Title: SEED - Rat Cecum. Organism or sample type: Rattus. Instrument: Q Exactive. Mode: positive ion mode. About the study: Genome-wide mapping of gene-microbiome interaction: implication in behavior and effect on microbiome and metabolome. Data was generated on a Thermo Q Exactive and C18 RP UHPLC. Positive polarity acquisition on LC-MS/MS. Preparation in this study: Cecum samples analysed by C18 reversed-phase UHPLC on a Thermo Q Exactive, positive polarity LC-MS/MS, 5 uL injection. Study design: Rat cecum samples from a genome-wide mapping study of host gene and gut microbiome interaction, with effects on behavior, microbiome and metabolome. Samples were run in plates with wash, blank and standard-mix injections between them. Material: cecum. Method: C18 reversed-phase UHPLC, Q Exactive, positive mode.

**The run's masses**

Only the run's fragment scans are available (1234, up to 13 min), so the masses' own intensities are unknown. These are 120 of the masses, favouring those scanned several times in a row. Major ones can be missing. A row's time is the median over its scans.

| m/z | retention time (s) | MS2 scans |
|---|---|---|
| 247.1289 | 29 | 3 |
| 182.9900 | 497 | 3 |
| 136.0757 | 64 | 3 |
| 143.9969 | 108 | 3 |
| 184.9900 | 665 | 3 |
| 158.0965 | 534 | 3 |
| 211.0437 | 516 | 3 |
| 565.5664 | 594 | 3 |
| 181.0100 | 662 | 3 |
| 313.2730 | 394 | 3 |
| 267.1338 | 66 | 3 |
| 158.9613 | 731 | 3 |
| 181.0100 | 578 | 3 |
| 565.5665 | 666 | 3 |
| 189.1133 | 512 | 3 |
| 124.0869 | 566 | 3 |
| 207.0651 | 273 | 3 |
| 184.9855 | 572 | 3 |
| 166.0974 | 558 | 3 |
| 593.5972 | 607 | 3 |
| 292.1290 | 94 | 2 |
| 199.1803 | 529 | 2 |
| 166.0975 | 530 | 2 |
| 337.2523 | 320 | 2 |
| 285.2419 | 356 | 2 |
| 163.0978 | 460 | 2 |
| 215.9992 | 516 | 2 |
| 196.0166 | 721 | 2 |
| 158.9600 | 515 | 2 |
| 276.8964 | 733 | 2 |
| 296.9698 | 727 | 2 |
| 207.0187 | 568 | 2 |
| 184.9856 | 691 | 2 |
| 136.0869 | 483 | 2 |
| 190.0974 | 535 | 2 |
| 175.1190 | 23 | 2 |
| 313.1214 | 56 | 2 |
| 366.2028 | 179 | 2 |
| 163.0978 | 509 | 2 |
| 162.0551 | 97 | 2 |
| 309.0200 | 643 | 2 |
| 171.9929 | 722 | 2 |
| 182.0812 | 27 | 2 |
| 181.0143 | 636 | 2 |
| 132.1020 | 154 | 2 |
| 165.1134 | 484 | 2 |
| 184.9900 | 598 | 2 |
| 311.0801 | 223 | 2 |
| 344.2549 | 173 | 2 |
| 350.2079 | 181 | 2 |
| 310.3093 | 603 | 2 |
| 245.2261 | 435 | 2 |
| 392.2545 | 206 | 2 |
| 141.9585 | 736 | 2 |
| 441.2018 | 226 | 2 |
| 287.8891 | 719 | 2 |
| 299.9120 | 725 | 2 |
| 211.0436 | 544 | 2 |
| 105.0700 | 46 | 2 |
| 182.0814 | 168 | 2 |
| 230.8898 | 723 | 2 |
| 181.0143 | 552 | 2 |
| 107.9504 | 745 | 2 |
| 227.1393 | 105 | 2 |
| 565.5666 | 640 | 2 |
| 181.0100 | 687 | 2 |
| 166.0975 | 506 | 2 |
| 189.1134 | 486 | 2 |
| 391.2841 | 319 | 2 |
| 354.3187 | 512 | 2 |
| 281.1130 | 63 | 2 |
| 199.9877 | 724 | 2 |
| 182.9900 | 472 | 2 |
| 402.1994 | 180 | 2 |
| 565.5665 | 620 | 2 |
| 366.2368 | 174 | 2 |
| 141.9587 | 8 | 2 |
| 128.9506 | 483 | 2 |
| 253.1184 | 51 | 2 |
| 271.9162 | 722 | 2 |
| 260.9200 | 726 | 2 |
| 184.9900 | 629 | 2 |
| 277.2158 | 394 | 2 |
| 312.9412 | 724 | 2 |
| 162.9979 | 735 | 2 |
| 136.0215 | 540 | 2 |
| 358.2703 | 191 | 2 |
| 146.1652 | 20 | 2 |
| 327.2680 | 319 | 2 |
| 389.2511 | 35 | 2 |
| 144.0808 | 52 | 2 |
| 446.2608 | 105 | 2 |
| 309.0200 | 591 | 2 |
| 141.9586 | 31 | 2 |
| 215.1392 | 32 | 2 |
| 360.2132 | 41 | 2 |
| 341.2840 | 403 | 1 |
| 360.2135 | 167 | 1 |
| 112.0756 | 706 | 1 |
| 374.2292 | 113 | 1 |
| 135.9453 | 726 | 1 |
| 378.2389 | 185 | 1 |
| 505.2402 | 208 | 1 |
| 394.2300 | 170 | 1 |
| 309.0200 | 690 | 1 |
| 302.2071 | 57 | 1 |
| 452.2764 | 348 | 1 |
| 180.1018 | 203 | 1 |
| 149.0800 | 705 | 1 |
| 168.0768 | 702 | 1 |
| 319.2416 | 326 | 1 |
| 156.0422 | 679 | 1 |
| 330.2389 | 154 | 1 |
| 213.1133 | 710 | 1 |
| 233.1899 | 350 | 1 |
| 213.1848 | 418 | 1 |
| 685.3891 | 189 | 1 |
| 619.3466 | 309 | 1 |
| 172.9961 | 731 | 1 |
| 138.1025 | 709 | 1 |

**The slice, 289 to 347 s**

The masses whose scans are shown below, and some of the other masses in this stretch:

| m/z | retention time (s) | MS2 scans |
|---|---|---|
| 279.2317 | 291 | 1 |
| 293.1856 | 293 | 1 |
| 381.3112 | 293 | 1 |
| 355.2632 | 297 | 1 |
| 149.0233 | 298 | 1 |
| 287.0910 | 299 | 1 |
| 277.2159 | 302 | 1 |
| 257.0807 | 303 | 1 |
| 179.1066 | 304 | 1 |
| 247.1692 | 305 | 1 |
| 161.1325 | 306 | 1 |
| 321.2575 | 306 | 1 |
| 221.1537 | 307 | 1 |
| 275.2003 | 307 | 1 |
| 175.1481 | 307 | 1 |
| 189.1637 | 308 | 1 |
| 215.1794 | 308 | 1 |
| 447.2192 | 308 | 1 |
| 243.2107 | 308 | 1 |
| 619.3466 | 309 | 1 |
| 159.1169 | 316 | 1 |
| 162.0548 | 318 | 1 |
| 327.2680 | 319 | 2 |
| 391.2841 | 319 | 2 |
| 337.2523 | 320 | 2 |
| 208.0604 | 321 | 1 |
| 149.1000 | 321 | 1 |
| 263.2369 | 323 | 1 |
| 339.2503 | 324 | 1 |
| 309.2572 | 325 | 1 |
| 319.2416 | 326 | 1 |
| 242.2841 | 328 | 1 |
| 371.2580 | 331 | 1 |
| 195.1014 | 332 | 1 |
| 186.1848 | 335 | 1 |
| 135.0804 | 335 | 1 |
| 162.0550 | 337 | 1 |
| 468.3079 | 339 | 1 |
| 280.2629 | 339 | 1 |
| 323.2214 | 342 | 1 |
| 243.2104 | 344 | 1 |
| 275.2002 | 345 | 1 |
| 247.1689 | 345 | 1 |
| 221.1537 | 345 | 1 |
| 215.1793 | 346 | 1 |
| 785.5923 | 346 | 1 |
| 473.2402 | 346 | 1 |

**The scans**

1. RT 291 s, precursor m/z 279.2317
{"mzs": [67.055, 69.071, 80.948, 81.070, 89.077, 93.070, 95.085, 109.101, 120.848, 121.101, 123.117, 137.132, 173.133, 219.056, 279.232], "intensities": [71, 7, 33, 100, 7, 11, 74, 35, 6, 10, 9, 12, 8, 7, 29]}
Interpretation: Composition C18H31O2+; not identified further. (p = 1.00). Likely class: Fatty Acyls.
Fragment ions: 279.232: precursor | 137.132: C10H17+ loss of C8H14O2 | 123.117: C9H15+ loss of C9H16O2 | 121.101: C9H13+ loss of C9H18O2 | 109.101: C8H13+ loss of C10H18O2 | 95.085: C7H11+ loss of C11H20O2 | 93.070: C7H9+ loss of C11H22O2 | 81.070: C6H9+ loss of C12H22O2 | 69.071: C5H9+ | 67.055: C5H7+

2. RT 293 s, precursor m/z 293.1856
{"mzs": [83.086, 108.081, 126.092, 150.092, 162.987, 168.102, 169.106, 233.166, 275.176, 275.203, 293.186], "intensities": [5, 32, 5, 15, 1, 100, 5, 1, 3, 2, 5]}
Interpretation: Composition C16H25N2O3+; not identified further. (p = 0.98).
Fragment ions: 293.186: precursor | 168.102: C9H14NO2+ loss of C7H11NO | 150.092: C9H12NO+ loss of C7H13NO2 | 126.092: C7H12NO+ loss of C9H13NO2 | 108.081: C7H10N+ loss of C9H15NO3 | 83.086: C6H11+

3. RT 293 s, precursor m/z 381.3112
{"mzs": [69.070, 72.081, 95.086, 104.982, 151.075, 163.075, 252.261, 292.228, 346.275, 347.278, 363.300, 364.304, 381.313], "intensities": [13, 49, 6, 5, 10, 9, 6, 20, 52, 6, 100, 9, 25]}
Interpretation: C22H41N2O3+; most likely C22H40N2O3 as [M+H]+. No structure assigned. (p = 0.93).
Fragment ions: 381.313: precursor | 363.300: C22H39N2O2+ loss of H2O | 346.275: C22H36NO2+ loss of H2O + NH3 | 292.228: C18H30NO2+ loss of C4H11NO | 163.075: C10H11O2+ | 151.075: C9H11O2+ | 95.086: C7H11+ | 72.081: C4H10N+ | 69.070: C5H9+

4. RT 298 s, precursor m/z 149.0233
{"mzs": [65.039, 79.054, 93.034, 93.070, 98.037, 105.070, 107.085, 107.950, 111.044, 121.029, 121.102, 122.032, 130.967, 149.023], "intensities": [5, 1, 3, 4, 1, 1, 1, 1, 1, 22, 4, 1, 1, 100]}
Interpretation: Composition C8H5O3+; not identified further. (p = 1.00).
Fragment ions: 149.023: precursor | 121.029: C7H5O2+ loss of CO | 93.034: C6H5O+ loss of C2O2 | 65.039: C5H5+ loss of C3O3

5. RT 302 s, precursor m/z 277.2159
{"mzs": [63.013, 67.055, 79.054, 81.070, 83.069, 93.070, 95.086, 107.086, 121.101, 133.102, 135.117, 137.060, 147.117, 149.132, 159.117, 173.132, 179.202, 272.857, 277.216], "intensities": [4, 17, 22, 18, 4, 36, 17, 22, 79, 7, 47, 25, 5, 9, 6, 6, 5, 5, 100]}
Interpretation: Composition C18H29O2+; not identified further. (p = 1.00). Likely class: Fatty Acyls.
Fragment ions: 277.216: precursor | 173.132: C13H17+ loss of C5H12O2 | 159.117: C12H15+ loss of C6H14O2 | 149.132: C11H17+ loss of C7H12O2 | 147.117: C11H15+ loss of C7H14O2 | 137.060: C8H9O2+ loss of C10H20 | 135.117: C10H15+ loss of C8H14O2 | 133.102: C10H13+ loss of C8H16O2 | 121.101: C9H13+ loss of C9H16O2 | 107.086: C8H11+ loss of C10H18O2 | 95.086: C7H11+ loss of C11H18O2 | 93.070: C7H9+ loss of C11H20O2 | 81.070: C6H9+ loss of C12H20O2 | 79.054: C6H7+ loss of C12H22O2 | 67.055: C5H7+

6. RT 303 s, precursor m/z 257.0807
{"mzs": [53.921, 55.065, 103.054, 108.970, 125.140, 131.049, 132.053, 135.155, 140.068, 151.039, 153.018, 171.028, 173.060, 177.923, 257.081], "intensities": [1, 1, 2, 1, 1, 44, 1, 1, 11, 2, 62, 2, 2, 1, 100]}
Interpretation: Putatively Pinocembrin (C15H12O4, [M+H]+): O=C1CC(c2ccccc2)Oc2cc(O)cc(O)c21. Belongs to Flavonoids.
Fragment ions: 257.081: precursor | 173.060: C11H9O2+ loss of C4H4O2 | 153.018: C7H5O4+ loss of C8H8 | 151.039: C8H7O3+ loss of C7H6O | 131.049: C9H7O+ loss of C6H6O3 | 103.054: C8H7+ loss of C7H6O4

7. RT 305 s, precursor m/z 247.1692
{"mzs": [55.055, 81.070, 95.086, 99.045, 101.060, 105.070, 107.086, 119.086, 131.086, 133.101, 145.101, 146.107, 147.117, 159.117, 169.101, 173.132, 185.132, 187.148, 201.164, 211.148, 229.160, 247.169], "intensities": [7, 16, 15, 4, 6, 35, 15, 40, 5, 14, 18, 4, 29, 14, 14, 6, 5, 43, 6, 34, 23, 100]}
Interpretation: Composition C16H23O2+; not identified further. (p = 1.00).
Fragment ions: 247.169: precursor | 229.160: C16H21O+ loss of H2O | 211.148: C16H19+ loss of 2 H2O | 201.164: C15H21+ loss of CH2O2 | 187.148: C14H19+ loss of C2H4O2 | 185.132: C14H17+ loss of C2H6O2 | 173.132: C13H17+ loss of C3H6O2 | 169.101: C13H13+ | 159.117: C12H15+ loss of C4H8O2 | 147.117: C11H15+ loss of C5H8O2 | 145.101: C11H13+ loss of C5H10O2 | 133.101: C10H13+ loss of C6H10O2 | 131.086: C10H11+ loss of C6H12O2 | 119.086: C9H11+ loss of C7H12O2 | 107.086: C8H11+ loss of C8H12O2 | 105.070: C8H9+ loss of C8H14O2 | 101.060: C5H9O2+ loss of C11H14 | 99.045: C5H7O2+ loss of C11H16 | 95.086: C7H11+ loss of C9H12O2 | 81.070: C6H9+ loss of C10H14O2 | 55.055: C4H7+ loss of C12H16O2

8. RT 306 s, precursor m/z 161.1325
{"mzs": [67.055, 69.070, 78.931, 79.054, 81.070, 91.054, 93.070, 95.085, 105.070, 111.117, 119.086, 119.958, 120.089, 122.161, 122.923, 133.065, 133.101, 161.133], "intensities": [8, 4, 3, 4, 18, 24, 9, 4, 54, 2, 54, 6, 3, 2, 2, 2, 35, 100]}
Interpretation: Composition C12H17+; not identified further. (p = 0.99).
Fragment ions: 161.133: precursor | 133.101: C10H13+ loss of C2H4 | 119.086: C9H11+ loss of C3H6 | 105.070: C8H9+ loss of C4H8 | 95.085: C7H11+ loss of C5H6 | 93.070: C7H9+ loss of C5H8 | 91.054: C7H7+ loss of C5H10 | 81.070: C6H9+ loss of C6H8 | 79.054: C6H7+ loss of C6H10 | 69.070: C5H9+ loss of C7H8 | 67.055: C5H7+ loss of C7H10

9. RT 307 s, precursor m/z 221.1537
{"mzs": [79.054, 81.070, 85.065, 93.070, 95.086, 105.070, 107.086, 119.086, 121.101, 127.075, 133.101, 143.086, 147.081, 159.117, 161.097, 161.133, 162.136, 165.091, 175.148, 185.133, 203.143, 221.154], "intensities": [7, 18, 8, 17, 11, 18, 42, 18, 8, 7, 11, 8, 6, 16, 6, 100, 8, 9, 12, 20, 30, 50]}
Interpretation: Composition C14H21O2+; not identified further. (p = 1.00).
Fragment ions: 221.154: precursor | 203.143: C14H19O+ loss of H2O | 185.133: C14H17+ loss of 2 H2O | 175.148: C13H19+ loss of CH2O2 | 165.091: C10H13O2+ loss of C4H8 | 161.133: C12H17+ loss of C2H4O2 | 161.097: C11H13O+ loss of C3H8O | 159.117: C12H15+ loss of C2H6O2 | 147.081: C10H11O+ loss of C4H10O | 143.086: C11H11+ | 133.101: C10H13+ loss of C4H8O2 | 127.075: C7H11O2+ loss of C7H10 | 121.101: C9H13+ loss of C5H8O2 | 119.086: C9H11+ loss of C5H10O2 | 107.086: C8H11+ loss of C6H10O2 | 105.070: C8H9+ loss of C6H12O2 | 95.086: C7H11+ loss of C7H10O2 | 93.070: C7H9+ loss of C7H12O2 | 85.065: C5H9O+ loss of C9H12O | 81.070: C6H9+ loss of C8H12O2 | 79.054: C6H7+ loss of C8H14O2

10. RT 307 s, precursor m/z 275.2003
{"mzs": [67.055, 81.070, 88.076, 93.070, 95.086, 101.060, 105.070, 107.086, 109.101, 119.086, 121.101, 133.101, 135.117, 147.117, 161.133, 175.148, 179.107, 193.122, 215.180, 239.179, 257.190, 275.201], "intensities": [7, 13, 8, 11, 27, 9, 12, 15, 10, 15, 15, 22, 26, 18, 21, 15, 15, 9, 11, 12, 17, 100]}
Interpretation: The ion is best explained as C18H27O2+.
Fragment ions: 275.201: precursor | 257.190: C18H25O+ loss of H2O | 239.179: C18H23+ loss of 2 H2O | 215.180: C16H23+ loss of C2H4O2 | 193.122: C12H17O2+ loss of C6H10 | 179.107: C11H15O2+ loss of C7H12 | 175.148: C13H19+ loss of C5H8O2 | 161.133: C12H17+ loss of C6H10O2 | 147.117: C11H15+ loss of C7H12O2 | 135.117: C10H15+ loss of C8H12O2 | 133.101: C10H13+ loss of C8H14O2 | 121.101: C9H13+ loss of C9H14O2 | 119.086: C9H11+ loss of C9H16O2 | 109.101: C8H13+ loss of C10H14O2 | 107.086: C8H11+ loss of C10H16O2 | 105.070: C8H9+ loss of C10H18O2 | 101.060: C5H9O2+ loss of C13H18 | 95.086: C7H11+ loss of C11H16O2 | 93.070: C7H9+ loss of C11H18O2 | 81.070: C6H9+ loss of C12H18O2 | 67.055: C5H7+

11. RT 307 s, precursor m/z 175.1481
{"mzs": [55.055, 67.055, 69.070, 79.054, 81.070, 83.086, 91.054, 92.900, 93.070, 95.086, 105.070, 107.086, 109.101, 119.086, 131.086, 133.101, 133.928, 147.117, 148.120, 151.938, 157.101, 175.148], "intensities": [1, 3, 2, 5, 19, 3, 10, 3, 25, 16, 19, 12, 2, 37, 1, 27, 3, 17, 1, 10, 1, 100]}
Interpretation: Composition C13H19+; not identified further. (p = 1.00).
Fragment ions: 175.148: precursor | 147.117: C11H15+ loss of C2H4 | 133.101: C10H13+ loss of C3H6 | 119.086: C9H11+ loss of C4H8 | 109.101: C8H13+ loss of C5H6 | 107.086: C8H11+ loss of C5H8 | 105.070: C8H9+ loss of C5H10 | 95.086: C7H11+ loss of C6H8 | 93.070: C7H9+ loss of C6H10 | 91.054: C7H7+ loss of C6H12 | 83.086: C6H11+ loss of C7H8 | 81.070: C6H9+ loss of C7H10 | 79.054: C6H7+ loss of C7H12 | 69.070: C5H9+ loss of C8H10 | 67.055: C5H7+ loss of C8H12

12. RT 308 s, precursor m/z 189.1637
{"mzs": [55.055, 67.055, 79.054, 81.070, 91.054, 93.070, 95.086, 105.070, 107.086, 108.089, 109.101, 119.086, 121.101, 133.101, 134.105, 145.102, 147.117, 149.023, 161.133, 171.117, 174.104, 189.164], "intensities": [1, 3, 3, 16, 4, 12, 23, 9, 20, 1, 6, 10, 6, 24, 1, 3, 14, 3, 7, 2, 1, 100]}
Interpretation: Composition C14H21+; not identified further. (p = 1.00).
Fragment ions: 189.164: precursor | 161.133: C12H17+ loss of C2H4 | 147.117: C11H15+ loss of C3H6 | 145.102: C11H13+ loss of C3H8 | 133.101: C10H13+ loss of C4H8 | 121.101: C9H13+ loss of C5H8 | 119.086: C9H11+ loss of C5H10 | 109.101: C8H13+ loss of C6H8 | 107.086: C8H11+ loss of C6H10 | 105.070: C8H9+ loss of C6H12 | 95.086: C7H11+ loss of C7H10 | 93.070: C7H9+ loss of C7H12 | 91.054: C7H7+ loss of C7H14 | 81.070: C6H9+ loss of C8H12 | 79.054: C6H7+ loss of C8H14 | 67.055: C5H7+ loss of C9H14 | 55.055: C4H7+ loss of C10H14

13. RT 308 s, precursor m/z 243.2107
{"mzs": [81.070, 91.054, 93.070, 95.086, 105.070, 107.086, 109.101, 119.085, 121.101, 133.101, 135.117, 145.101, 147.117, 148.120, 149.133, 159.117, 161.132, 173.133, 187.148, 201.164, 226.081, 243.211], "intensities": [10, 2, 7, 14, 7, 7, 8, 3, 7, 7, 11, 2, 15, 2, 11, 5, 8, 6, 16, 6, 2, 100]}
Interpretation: Composition C18H27+; not identified further. (p = 1.00).
Fragment ions: 243.211: precursor | 201.164: C15H21+ loss of C3H6 | 187.148: C14H19+ loss of C4H8 | 173.133: C13H17+ loss of C5H10 | 161.132: C12H17+ loss of C6H10 | 159.117: C12H15+ loss of C6H12 | 149.133: C11H17+ loss of C7H10 | 147.117: C11H15+ loss of C7H12 | 145.101: C11H13+ loss of C7H14 | 135.117: C10H15+ loss of C8H12 | 133.101: C10H13+ loss of C8H14 | 121.101: C9H13+ loss of C9H14 | 119.085: C9H11+ loss of C9H16 | 109.101: C8H13+ loss of C10H14 | 107.086: C8H11+ loss of C10H16 | 105.070: C8H9+ loss of C10H18 | 95.086: C7H11+ loss of C11H16 | 93.070: C7H9+ loss of C11H18 | 91.054: C7H7+ loss of C11H20 | 81.070: C6H9+ loss of C12H18

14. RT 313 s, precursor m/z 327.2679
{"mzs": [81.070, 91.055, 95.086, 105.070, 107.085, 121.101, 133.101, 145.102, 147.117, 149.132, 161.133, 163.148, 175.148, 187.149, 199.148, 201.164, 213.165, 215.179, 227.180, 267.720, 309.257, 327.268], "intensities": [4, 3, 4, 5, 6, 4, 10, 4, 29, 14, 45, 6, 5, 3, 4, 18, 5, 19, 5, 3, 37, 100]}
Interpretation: Composition C23H35O+; not identified further. (p = 1.00).
Fragment ions: 327.268: precursor | 309.257: C23H33+ loss of H2O | 227.180: C17H23+ loss of C6H12O | 215.179: C16H23+ loss of C7H12O | 213.165: C16H21+ loss of C7H14O | 201.164: C15H21+ loss of C8H14O | 199.148: C15H19+ loss of C8H16O | 187.149: C14H19+ loss of C9H16O | 175.148: C13H19+ loss of C10H16O | 163.148: C12H19+ loss of C11H16O | 161.133: C12H17+ loss of C11H18O | 149.132: C11H17+ loss of C12H18O | 147.117: C11H15+ loss of C12H20O | 145.102: C11H13+ loss of C12H22O | 133.101: C10H13+ loss of C13H22O | 121.101: C9H13+ | 107.085: C8H11+ | 105.070: C8H9+ | 95.086: C7H11+ | 91.055: C7H7+ | 81.070: C6H9+
Structure candidates for C23H34O [M+H]+, most likely first: C=C1C=CCC23CCC4C(CCC5CC(O)CCC54C)C2CCC13 0.07 | C#CC(C)C1CCC2C3CC=C4CC(O)CCC4(C)C3CCC12C 0.06 | CC1CC(O)CC2CCC3=C4CCC5CCCCC5C4=CCC3C12 0.03 | none of these 0.84

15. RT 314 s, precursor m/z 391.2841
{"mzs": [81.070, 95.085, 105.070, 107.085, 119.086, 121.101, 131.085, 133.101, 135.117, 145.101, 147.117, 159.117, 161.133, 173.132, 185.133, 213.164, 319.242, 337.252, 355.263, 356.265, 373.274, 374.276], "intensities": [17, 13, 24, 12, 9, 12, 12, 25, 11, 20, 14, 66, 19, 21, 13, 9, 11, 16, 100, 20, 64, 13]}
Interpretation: C24H39O4+; most likely C24H38O4 as [M+H]+. No structure assigned. (p = 0.81). Likely class: Steroids and steroid derivatives.
Fragment ions: 373.274: C24H37O3+ loss of H2O | 355.263: C24H35O2+ loss of 2 H2O | 337.252: C24H33O+ loss of 3 H2O | 319.242: C24H31+ | 213.164: C16H21+ loss of C8H18O4 | 185.133: C14H17+ | 173.132: C13H17+ | 161.133: C12H17+ | 159.117: C12H15+ | 147.117: C11H15+ | 145.101: C11H13+ | 135.117: C10H15+ | 133.101: C10H13+ | 131.085: C10H11+ | 121.101: C9H13+ | 119.086: C9H11+ | 107.085: C8H11+ | 105.070: C8H9+ | 95.085: C7H11+ | 81.070: C6H9+
Structure candidates for C24H38O4 [M+H]+, most likely first: CC(CCC(=O)O)C1CCC2C3CC(=O)C4CC(O)CCC4(C)C3CCC12C 0.09 | 3beta,7beta-Dihydroxychol-5-en-24-oic Acid, CC(CCC(=O)O)C1CCC2C3C(O)C=C4CC(O)CCC4(C)C3CCC12C 0.05 | none of these 0.86

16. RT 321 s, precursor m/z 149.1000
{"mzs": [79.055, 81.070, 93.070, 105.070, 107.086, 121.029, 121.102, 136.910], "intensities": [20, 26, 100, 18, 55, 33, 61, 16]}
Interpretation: No confident formula. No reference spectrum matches.

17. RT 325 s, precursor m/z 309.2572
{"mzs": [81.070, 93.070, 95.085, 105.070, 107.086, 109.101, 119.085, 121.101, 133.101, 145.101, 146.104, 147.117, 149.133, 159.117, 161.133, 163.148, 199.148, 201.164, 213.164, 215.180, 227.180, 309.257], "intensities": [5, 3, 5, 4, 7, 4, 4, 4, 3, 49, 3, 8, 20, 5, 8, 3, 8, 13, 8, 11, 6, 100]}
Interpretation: Composition C23H33+; not identified further. May be an in-source fragment. (p = 0.95).
Fragment ions: 309.257: precursor | 227.180: C17H23+ loss of C6H10 | 215.180: C16H23+ loss of C7H10 | 213.164: C16H21+ loss of C7H12 | 201.164: C15H21+ loss of C8H12 | 199.148: C15H19+ loss of C8H14 | 163.148: C12H19+ loss of C11H14 | 161.133: C12H17+ loss of C11H16 | 159.117: C12H15+ loss of C11H18 | 149.133: C11H17+ loss of C12H16 | 147.117: C11H15+ loss of C12H18 | 145.101: C11H13+ loss of C12H20 | 133.101: C10H13+ loss of C13H20 | 121.101: C9H13+ loss of C14H20 | 119.085: C9H11+ loss of C14H22 | 109.101: C8H13+ | 107.086: C8H11+ | 105.070: C8H9+ | 95.085: C7H11+ | 93.070: C7H9+ | 81.070: C6H9+

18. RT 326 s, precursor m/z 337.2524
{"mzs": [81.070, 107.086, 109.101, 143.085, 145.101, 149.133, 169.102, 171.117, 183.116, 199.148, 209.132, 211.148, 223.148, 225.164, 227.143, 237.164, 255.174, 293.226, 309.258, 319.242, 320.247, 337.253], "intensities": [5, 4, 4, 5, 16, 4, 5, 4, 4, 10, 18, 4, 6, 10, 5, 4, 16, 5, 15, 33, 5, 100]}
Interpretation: Composition C24H33O+; not identified further. (p = 0.90).
Fragment ions: 337.253: precursor | 319.242: C24H31+ loss of H2O | 309.258: C23H33+ loss of CO | 293.226: C22H29+ loss of C2H4O | 255.174: C18H23O+ loss of C6H10 | 237.164: C18H21+ loss of C6H12O | 227.143: C16H19O+ loss of C8H14 | 225.164: C17H21+ loss of C7H12O | 223.148: C17H19+ loss of C7H14O | 211.148: C16H19+ loss of C8H14O | 209.132: C16H17+ loss of C8H16O | 199.148: C15H19+ loss of C9H14O | 183.116: C14H15+ loss of C10H18O | 171.117: C13H15+ loss of C11H18O | 169.102: C13H13+ loss of C11H20O | 149.133: C11H17+ loss of C13H16O | 145.101: C11H13+ loss of C13H20O | 143.085: C11H11+ loss of C13H22O | 109.101: C8H13+ | 107.086: C8H11+ | 81.070: C6H9+

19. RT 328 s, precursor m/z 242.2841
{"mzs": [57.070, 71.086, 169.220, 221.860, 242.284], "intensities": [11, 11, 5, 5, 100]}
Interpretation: Composition C16H36N+; not identified further. (p = 1.00). Likely class: Organonitrogen compounds.
Fragment ions: 242.284: precursor | 71.086: C5H11+ loss of C11H25N | 57.070: C4H9+ loss of C12H27N

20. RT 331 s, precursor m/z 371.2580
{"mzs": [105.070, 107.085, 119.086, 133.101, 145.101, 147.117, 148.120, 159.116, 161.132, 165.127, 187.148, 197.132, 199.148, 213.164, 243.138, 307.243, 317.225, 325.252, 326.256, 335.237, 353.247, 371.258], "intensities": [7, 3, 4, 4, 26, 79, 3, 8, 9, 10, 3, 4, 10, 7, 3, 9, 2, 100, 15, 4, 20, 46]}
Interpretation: Composition C24H35O3+; not identified further. (p = 1.00).
Fragment ions: 371.258: precursor | 353.247: C24H33O2+ loss of H2O | 325.252: C23H33O+ loss of CH2O2 | 307.243: C23H31+ loss of CH2O2 + H2O | 213.164: C16H21+ loss of C8H14O3 | 199.148: C15H19+ loss of C9H16O3 | 197.132: C15H17+ loss of C9H18O3 | 165.127: C11H17O+ | 161.132: C12H17+ | 159.116: C12H15+ | 147.117: C11H15+ | 145.101: C11H13+ | 105.070: C8H9+

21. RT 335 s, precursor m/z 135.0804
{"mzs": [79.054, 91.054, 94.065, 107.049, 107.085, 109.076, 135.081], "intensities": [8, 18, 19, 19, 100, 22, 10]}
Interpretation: Composition C9H11O+; not identified further. (p = 1.00).
Fragment ions: 135.081: precursor | 107.085: C8H11+ loss of CO | 107.049: C7H7O+ loss of C2H4 | 91.054: C7H7+ loss of C2H4O | 79.054: C6H7+ loss of C3H4O

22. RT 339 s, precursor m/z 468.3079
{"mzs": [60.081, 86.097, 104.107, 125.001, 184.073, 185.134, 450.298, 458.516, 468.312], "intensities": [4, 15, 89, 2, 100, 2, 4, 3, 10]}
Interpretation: [M+H]+ of LPC 14:0, C22H46NO7P (rule-based lipid annotation).
Fragment ions: 468.312: precursor | 450.298: C22H45NO6P+ loss of H2O | 184.073: C5H15NO4P+ | 104.107: C5H14NO+ | 86.097: C5H12N+ | 60.081: C3H10N+

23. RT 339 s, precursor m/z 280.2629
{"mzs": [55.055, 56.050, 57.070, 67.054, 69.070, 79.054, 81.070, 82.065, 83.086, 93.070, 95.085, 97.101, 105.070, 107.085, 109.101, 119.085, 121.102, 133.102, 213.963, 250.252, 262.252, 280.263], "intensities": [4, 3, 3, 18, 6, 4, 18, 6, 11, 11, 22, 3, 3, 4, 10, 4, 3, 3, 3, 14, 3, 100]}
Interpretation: A weak lead: SPB 18:2;O2, C18H35NO2, [M+H-H2O]+. (p = 0.66).
Fragment ions: 280.263: precursor | 250.252: C17H32N+ loss of CH2O | 133.102: C10H13+ | 121.102: C9H13+ loss of C9H21NO | 119.085: C9H11+ | 109.101: C8H13+ loss of C10H21NO | 107.085: C8H11+ loss of C10H23NO | 105.070: C8H9+ | 97.101: C7H13+ loss of C11H21NO | 95.085: C7H11+ loss of C11H23NO | 93.070: C7H9+ loss of C11H25NO | 83.086: C6H11+ loss of C12H23NO | 82.065: C5H8N+ loss of C13H26O | 81.070: C6H9+ loss of C12H25NO | 79.054: C6H7+ | 69.070: C5H9+ | 67.054: C5H7+ | 57.070: C4H9+ | 56.050: C3H6N+ | 55.055: C4H7+

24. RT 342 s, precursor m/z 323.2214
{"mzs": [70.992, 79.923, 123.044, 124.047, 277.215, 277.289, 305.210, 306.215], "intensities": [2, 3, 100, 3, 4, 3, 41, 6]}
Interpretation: C19H31O4+; most likely C19H30O4 as [M+H]+. No structure assigned. (p = 0.95).
Fragment ions: 305.210: C19H29O3+ loss of H2O | 123.044: C7H7O2+
Structure candidates for C19H30O4 [M+H]+, most likely first: O=C(O)CCCCCCCCCCCCc1cc(O)cc(O)c1 (in silico) 0.17 | none of these 0.83

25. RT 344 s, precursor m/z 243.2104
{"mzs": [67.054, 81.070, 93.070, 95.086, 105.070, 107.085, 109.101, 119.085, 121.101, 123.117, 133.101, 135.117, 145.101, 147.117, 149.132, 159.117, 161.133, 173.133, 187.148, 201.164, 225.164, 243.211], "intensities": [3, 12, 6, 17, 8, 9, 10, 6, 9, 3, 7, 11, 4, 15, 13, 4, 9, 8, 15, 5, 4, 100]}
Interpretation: Composition C18H27+; not identified further. (p = 1.00).
Fragment ions: 243.211: precursor | 201.164: C15H21+ loss of C3H6 | 187.148: C14H19+ loss of C4H8 | 173.133: C13H17+ loss of C5H10 | 161.133: C12H17+ loss of C6H10 | 159.117: C12H15+ loss of C6H12 | 149.132: C11H17+ loss of C7H10 | 147.117: C11H15+ loss of C7H12 | 145.101: C11H13+ loss of C7H14 | 135.117: C10H15+ loss of C8H12 | 133.101: C10H13+ loss of C8H14 | 123.117: C9H15+ loss of C9H12 | 121.101: C9H13+ loss of C9H14 | 119.085: C9H11+ loss of C9H16 | 109.101: C8H13+ loss of C10H14 | 107.085: C8H11+ loss of C10H16 | 105.070: C8H9+ loss of C10H18 | 95.086: C7H11+ loss of C11H16 | 93.070: C7H9+ loss of C11H18 | 81.070: C6H9+ loss of C12H18 | 67.054: C5H7+ loss of C13H20

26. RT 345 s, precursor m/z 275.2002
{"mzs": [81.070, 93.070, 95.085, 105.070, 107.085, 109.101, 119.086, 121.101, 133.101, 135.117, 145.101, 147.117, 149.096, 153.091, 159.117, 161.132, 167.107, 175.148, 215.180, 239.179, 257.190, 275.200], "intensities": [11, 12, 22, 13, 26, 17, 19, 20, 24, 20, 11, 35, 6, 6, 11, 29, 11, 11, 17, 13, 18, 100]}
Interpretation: Composition C18H27O2+; not identified further. (p = 1.00).
Fragment ions: 275.200: precursor | 257.190: C18H25O+ loss of H2O | 239.179: C18H23+ loss of 2 H2O | 215.180: C16H23+ loss of C2H4O2 | 175.148: C13H19+ loss of C5H8O2 | 167.107: C10H15O2+ loss of C8H12 | 161.132: C12H17+ loss of C6H10O2 | 159.117: C12H15+ loss of C6H12O2 | 153.091: C9H13O2+ loss of C9H14 | 149.096: C10H13O+ loss of C8H14O | 147.117: C11H15+ loss of C7H12O2 | 145.101: C11H13+ loss of C7H14O2 | 135.117: C10H15+ loss of C8H12O2 | 133.101: C10H13+ loss of C8H14O2 | 121.101: C9H13+ loss of C9H14O2 | 119.086: C9H11+ loss of C9H16O2 | 109.101: C8H13+ loss of C10H14O2 | 107.085: C8H11+ loss of C10H16O2 | 105.070: C8H9+ loss of C10H18O2 | 95.085: C7H11+ loss of C11H16O2 | 93.070: C7H9+ loss of C11H18O2 | 81.070: C6H9+ loss of C12H18O2

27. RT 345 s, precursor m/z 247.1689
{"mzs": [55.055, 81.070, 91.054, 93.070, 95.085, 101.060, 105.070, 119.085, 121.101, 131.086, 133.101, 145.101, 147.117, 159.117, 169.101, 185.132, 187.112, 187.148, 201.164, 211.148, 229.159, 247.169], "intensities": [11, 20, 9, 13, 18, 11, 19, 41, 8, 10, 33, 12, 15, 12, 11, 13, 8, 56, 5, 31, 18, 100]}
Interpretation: Composition C16H23O2+; not identified further. (p = 1.00).
Fragment ions: 247.169: precursor | 229.159: C16H21O+ loss of H2O | 211.148: C16H19+ loss of 2 H2O | 201.164: C15H21+ loss of CH2O2 | 187.148: C14H19+ loss of C2H4O2 | 187.112: C13H15O+ loss of C3H8O | 185.132: C14H17+ loss of C2H6O2 | 169.101: C13H13+ | 159.117: C12H15+ loss of C4H8O2 | 147.117: C11H15+ loss of C5H8O2 | 145.101: C11H13+ loss of C5H10O2 | 133.101: C10H13+ loss of C6H10O2 | 131.086: C10H11+ loss of C6H12O2 | 121.101: C9H13+ loss of C7H10O2 | 119.085: C9H11+ loss of C7H12O2 | 105.070: C8H9+ loss of C8H14O2 | 101.060: C5H9O2+ loss of C11H14 | 95.085: C7H11+ loss of C9H12O2 | 93.070: C7H9+ loss of C9H14O2 | 91.054: C7H7+ loss of C9H16O2 | 81.070: C6H9+ loss of C10H14O2 | 55.055: C4H7+ loss of C12H16O2

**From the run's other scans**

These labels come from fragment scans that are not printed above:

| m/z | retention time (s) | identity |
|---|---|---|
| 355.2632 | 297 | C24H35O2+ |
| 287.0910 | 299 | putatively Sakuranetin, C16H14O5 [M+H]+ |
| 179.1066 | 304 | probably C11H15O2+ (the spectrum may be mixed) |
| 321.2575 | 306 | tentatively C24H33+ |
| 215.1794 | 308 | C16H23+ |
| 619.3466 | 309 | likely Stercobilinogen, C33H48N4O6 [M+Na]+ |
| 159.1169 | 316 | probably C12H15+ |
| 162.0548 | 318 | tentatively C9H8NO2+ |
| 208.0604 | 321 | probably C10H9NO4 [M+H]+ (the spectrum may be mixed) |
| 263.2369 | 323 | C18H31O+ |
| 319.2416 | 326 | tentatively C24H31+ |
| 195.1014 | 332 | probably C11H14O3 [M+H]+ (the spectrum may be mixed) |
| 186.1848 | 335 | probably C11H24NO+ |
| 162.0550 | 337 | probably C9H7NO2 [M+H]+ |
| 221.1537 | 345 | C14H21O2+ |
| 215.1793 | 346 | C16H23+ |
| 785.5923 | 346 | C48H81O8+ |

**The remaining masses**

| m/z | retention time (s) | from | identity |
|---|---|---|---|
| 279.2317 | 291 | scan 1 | C18H31O2+ |
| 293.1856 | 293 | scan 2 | C16H25N2O3+ |
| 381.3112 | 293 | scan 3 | probably C22H40N2O3 [M+H]+ |
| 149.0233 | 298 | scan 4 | C8H5O3+ |
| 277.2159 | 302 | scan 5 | C18H29O2+ |
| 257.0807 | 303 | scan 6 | putatively Pinocembrin, C15H12O4 [M+H]+ |
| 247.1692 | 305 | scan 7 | C16H23O2+ |
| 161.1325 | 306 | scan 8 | C12H17+ |
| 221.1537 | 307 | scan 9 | C14H21O2+ |
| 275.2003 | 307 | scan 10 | C18H27O2+ |
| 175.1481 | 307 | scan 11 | C13H19+ |
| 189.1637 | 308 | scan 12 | C14H21+ |
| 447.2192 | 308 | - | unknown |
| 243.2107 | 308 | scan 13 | C18H27+ |
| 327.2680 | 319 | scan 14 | C23H35O+ |
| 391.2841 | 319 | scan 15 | probably C24H38O4 [M+H]+ |
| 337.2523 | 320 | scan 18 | C24H33O+ |
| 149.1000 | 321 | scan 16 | unknown |
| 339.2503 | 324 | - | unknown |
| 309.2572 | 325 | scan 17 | probably C23H33+ |
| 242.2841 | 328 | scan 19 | C16H36N+ |
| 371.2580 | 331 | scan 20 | C24H35O3+ |
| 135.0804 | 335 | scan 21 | C9H11O+ |
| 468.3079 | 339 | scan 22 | LPC 14:0, C22H46NO7P [M+H]+ |
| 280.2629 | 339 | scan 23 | tentatively SPB 18:2;O2, C18H35NO2 [M+H-H2O]+ |
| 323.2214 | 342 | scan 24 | probably C19H30O4 [M+H]+ |
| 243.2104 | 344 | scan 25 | C18H27+ |
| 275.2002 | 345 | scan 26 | C18H27O2+ |
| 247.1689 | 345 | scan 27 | C16H23O2+ |
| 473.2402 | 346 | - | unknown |